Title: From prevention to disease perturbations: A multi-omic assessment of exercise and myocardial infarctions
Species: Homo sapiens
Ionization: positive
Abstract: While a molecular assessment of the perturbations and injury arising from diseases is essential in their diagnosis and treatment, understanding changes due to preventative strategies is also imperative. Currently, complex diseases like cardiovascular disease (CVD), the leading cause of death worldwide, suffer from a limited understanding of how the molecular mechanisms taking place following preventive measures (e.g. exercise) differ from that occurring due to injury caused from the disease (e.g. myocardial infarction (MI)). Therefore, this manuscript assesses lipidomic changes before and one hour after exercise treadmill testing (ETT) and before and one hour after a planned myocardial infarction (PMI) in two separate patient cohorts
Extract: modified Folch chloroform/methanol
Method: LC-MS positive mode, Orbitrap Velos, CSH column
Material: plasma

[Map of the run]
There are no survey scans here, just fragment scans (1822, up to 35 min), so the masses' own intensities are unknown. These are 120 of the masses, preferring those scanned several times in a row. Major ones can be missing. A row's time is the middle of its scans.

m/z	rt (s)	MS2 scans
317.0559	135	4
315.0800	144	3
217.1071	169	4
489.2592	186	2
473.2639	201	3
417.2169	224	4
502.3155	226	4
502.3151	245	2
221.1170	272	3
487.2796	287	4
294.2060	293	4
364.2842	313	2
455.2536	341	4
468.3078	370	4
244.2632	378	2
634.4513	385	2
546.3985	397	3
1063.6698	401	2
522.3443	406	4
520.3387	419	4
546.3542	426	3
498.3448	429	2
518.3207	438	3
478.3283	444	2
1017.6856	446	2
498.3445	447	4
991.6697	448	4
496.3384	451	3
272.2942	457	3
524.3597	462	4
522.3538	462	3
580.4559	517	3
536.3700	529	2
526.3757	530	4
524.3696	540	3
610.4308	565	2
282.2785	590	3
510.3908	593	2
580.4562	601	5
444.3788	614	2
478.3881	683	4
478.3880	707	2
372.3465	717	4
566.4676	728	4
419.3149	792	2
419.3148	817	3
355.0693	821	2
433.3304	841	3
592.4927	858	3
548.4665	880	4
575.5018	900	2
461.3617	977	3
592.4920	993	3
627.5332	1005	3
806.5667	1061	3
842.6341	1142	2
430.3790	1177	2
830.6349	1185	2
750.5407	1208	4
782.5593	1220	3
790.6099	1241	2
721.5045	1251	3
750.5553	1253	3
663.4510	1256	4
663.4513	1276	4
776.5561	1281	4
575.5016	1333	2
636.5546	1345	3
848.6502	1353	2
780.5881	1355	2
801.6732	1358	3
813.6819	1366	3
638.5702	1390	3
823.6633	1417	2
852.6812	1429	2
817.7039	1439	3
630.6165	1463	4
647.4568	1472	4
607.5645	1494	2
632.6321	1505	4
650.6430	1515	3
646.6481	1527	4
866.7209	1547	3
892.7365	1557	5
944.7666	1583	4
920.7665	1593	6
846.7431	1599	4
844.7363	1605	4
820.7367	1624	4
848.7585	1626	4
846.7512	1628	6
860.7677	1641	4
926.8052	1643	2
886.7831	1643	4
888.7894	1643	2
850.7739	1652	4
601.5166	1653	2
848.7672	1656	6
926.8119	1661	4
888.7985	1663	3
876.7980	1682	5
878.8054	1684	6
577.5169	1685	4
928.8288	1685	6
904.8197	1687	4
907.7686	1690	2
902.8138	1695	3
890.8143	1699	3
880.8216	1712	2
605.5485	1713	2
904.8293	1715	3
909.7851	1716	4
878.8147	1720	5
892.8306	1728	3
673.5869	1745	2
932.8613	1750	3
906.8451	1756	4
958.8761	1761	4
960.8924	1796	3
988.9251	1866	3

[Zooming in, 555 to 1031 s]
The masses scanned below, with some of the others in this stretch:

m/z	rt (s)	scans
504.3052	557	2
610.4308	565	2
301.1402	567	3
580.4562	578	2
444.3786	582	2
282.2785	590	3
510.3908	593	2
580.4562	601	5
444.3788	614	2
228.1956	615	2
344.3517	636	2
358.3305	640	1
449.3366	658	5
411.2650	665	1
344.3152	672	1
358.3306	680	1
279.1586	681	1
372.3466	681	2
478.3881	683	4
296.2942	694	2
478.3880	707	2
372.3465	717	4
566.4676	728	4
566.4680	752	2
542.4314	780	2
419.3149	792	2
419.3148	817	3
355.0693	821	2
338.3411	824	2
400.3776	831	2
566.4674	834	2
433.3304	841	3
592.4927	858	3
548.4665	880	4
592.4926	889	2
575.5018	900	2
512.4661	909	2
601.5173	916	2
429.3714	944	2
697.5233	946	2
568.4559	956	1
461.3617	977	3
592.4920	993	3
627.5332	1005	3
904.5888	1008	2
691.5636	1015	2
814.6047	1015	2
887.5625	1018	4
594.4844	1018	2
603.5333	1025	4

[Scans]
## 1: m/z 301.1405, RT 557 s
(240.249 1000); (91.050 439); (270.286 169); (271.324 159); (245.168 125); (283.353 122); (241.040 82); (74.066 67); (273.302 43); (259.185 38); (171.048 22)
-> Tentative composition C16H22NaO4+. A better scan would help confirm this. Much of the strong signal is not assigned to this ion.

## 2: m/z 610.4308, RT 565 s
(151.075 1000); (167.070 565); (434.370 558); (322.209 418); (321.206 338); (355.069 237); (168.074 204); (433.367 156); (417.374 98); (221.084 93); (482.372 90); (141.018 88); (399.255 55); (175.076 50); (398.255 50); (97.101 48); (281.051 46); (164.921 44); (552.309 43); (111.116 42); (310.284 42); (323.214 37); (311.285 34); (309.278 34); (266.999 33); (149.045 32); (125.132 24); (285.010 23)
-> C34H60NO8+; most likely C34H56O8 as [M+NH4]+. No structure assigned. (p = 0.88).
Structure candidates for C34H56O8 [M+NH4]+, most likely first:
- Cc1c(OC2OC(C(=O)O)C(O)C(O)C2O)cc2c(c1C)OC(C)(CCCC(C)CCCC(C)CCCC(C)C)CC2 (in silico) (0.14)
- none of these (0.86)
Annotated peaks:
- m/z 433.367 C28H49O3+
- m/z 417.374 C28H49O2+
- m/z 398.255 C21H36NO6+
- m/z 321.206 C19H29O4+
- m/z 175.076 C11H11O2+
- m/z 167.070 C9H11O3+
- m/z 151.075 C9H11O2+
- m/z 141.018 C6H5O4+
- m/z 111.116 C8H15+
- m/z 97.101 C7H13+

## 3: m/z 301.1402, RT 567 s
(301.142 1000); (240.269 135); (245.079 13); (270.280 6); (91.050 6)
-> Tentative composition C16H22NaO4+.

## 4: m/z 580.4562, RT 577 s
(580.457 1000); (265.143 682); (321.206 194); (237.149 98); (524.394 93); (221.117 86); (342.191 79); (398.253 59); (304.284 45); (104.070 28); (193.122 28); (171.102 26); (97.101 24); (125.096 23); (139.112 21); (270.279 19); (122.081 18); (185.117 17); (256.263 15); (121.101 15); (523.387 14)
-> Tentative composition C34H62NO6+. A better scan would help confirm this. (p = 0.76).
Annotated peaks:
- m/z 580.457 C34H62NO6+ precursor
- m/z 524.394 C30H54NO6+
- m/z 398.253 C21H36NO6+
- m/z 342.191 C17H28NO6+
- m/z 321.206 C19H29O4+
- m/z 304.284 C17H38NO3+
- m/z 265.143 C15H21O4+
- m/z 237.149 C14H21O3+
- m/z 221.117 C13H17O3+
- m/z 193.122 C12H17O2+
- m/z 104.070 C4H10NO2+

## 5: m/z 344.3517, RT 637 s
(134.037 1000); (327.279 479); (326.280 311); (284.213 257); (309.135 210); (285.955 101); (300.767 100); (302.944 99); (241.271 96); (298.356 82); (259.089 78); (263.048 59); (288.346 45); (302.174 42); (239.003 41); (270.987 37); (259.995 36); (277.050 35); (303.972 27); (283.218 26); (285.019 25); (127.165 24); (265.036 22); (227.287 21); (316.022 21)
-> Tentative composition C21H46NO2+.

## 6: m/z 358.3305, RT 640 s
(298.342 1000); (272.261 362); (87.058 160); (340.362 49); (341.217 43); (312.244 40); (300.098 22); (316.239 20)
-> Tentative composition C21H44NO3+. A better scan would help confirm this.

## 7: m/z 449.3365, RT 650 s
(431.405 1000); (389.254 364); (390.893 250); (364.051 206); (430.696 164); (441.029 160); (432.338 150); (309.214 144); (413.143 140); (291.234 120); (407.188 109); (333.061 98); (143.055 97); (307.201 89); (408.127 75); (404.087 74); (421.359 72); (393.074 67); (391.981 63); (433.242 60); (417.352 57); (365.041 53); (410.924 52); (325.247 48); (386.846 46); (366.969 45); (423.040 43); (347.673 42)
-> Tentative composition C26H45N2O4+. A better scan would help confirm this. Much of the strong signal is not assigned to this ion.

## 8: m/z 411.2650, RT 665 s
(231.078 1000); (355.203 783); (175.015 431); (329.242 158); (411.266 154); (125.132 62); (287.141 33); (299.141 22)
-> Tentative composition C23H40O4P+. (p = 0.66).
Structure candidates for C23H39O4P [M+H]+, most likely first:
- CCCCOP(=O)(OCCCC)Oc1ccc(C2CCC(CCC)CC2)cc1 (in silico) (0.16)
- none of these (0.84)
Annotated peaks:
- m/z 411.266 C23H40O4P+ precursor
- m/z 355.203 C19H32O4P+
- m/z 231.078 C10H16O4P+
- m/z 175.015 C6H8O4P+
- m/z 125.132 C9H17+

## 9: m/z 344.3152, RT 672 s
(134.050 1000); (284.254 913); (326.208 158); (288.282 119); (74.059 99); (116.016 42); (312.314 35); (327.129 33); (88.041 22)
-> The ion is C20H42NO3+.

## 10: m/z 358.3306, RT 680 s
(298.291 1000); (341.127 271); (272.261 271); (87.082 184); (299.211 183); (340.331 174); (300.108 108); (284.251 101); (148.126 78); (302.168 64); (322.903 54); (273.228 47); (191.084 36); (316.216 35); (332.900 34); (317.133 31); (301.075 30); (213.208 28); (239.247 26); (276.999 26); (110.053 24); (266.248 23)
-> Tentative composition C21H44NO3+. A better scan would help confirm this. Much of the strong signal is not assigned to this ion.

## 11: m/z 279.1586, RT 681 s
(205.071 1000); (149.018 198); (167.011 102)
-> The ion is C16H23O4+. A better scan would help confirm this. Much of the strong signal is not assigned to this ion.

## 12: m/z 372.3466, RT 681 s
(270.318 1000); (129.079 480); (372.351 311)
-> Tentative composition C22H46NO3+. A better scan would help confirm this.

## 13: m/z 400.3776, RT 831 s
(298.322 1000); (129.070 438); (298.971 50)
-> The ion is C24H50NO3+. (p = 1.00)

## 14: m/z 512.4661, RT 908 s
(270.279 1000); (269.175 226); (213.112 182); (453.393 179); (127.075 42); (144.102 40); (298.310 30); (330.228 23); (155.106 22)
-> Tentative composition C31H62NO4+. (p = 0.79).
Annotated peaks:
- m/z 453.393 C28H53O4+
- m/z 270.279 C17H36NO+
- m/z 269.175 C15H25O4+
- m/z 213.112 C11H17O4+
- m/z 127.075 C7H11O2+

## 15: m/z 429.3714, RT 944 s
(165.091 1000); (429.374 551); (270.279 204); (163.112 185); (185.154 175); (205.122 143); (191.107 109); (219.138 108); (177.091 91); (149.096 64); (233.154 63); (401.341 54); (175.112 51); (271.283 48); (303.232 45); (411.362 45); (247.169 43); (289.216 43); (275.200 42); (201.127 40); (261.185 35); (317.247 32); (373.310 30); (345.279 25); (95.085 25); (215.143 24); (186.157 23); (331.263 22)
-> The ion is C29H49O2+. (p = 0.93). Class: Prenol lipids.
Annotated peaks:
- m/z 429.374 C29H49O2+ precursor
- m/z 411.362 C29H47O+
- m/z 401.341 C27H45O2+
- m/z 303.232 C20H31O2+
- m/z 289.216 C19H29O2+
- m/z 275.200 C18H27O2+
- m/z 247.169 C16H23O2+
- m/z 233.154 C15H21O2+
- m/z 219.138 C14H19O2+
- m/z 205.122 C13H17O2+
- m/z 201.127 C14H17O+
- m/z 191.107 C12H15O2+
- m/z 185.154 C11H21O2+
- m/z 177.091 C11H13O2+
- m/z 175.112 C12H15O+
- m/z 165.091 C10H13O2+
- m/z 163.112 C11H15O+
- m/z 149.096 C10H13O+

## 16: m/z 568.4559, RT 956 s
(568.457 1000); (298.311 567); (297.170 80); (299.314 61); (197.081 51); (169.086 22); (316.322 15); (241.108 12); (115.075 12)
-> Best formula C33H61NO6 as [M+H]+; not identified further.
Annotated peaks:
- m/z 568.457 C33H62NO6+ precursor
- m/z 298.311 C19H40NO+
- m/z 297.170 C16H25O5+
- m/z 197.081 C10H13O4+

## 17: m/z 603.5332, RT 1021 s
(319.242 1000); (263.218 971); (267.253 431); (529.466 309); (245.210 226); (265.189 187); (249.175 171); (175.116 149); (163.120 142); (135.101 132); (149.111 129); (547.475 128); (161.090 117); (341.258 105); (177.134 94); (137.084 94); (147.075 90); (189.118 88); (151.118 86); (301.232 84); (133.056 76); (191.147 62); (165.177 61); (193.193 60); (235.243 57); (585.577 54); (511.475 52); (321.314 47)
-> Tentative composition C39H71O4+. A better scan would help confirm this.

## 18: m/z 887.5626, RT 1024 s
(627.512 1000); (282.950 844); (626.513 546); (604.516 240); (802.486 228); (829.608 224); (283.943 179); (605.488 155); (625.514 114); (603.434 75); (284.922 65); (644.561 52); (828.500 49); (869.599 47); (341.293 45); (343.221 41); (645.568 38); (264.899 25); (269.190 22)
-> Probably PI 38:4, C47H83O13P, as [M+H]+. A better scan would help confirm this. (p = 0.77).
Annotated peaks:
- m/z 625.514 C34H74O7P+
- m/z 605.488 C34H70O6P+

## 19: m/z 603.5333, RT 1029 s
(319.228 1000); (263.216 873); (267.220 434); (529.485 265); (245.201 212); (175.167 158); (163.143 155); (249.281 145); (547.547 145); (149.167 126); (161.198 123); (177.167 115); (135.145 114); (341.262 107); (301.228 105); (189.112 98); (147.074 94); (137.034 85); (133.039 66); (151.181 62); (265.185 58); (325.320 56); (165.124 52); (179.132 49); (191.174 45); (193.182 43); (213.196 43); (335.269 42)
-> Tentative composition C39H71O4+. Much of the strong signal is not assigned to this ion.

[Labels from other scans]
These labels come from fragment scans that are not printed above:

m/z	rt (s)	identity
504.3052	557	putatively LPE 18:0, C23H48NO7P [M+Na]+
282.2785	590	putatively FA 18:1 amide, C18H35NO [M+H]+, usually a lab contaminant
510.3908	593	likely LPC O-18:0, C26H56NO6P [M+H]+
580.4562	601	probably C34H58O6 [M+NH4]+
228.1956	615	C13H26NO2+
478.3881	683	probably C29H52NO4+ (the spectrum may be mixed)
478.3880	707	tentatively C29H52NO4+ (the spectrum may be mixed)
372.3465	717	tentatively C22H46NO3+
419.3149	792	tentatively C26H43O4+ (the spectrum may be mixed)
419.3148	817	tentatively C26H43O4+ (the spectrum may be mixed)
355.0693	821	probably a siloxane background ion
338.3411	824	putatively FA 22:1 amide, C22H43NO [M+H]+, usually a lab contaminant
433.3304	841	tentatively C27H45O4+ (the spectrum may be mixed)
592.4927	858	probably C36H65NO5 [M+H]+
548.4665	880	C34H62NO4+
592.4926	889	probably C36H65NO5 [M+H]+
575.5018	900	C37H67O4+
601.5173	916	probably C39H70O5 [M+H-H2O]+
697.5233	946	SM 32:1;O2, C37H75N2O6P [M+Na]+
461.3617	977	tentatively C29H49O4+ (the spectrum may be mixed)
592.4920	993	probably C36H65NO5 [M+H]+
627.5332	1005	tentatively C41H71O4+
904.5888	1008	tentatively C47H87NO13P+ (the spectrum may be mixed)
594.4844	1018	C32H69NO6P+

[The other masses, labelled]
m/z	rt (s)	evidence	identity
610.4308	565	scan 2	probably C34H56O8 [M+NH4]+
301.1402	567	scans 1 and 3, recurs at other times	tentatively C16H22NaO4+ (the spectrum may be mixed) (perhaps background, or a peak's tail)
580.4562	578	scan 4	tentatively C34H62NO6+
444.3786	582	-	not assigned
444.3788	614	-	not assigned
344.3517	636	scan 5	tentatively C21H46NO2+
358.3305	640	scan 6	tentatively C21H44NO3+
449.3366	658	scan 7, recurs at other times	tentatively C26H45N2O4+ (the spectrum may be mixed) (perhaps background, or a peak's tail)
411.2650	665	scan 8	tentatively C23H40O4P+
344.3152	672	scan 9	probably C20H42NO3+
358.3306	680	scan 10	tentatively C21H44NO3+ (the spectrum may be mixed)
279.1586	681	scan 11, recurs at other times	probably C16H23O4+ (the spectrum may be mixed) (perhaps background, or a peak's tail)
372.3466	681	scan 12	tentatively C22H46NO3+
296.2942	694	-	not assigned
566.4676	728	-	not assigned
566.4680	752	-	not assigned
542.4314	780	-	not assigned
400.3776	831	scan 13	C24H50NO3+
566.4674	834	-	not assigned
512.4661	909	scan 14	tentatively C31H62NO4+
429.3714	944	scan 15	C29H49O2+
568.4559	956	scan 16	probably C33H61NO6 [M+H]+
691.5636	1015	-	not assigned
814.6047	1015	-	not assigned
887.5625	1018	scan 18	likely PI 38:4, C47H83O13P [M+H]+
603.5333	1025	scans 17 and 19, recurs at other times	tentatively C39H71O4+ (perhaps background, or a peak's tail)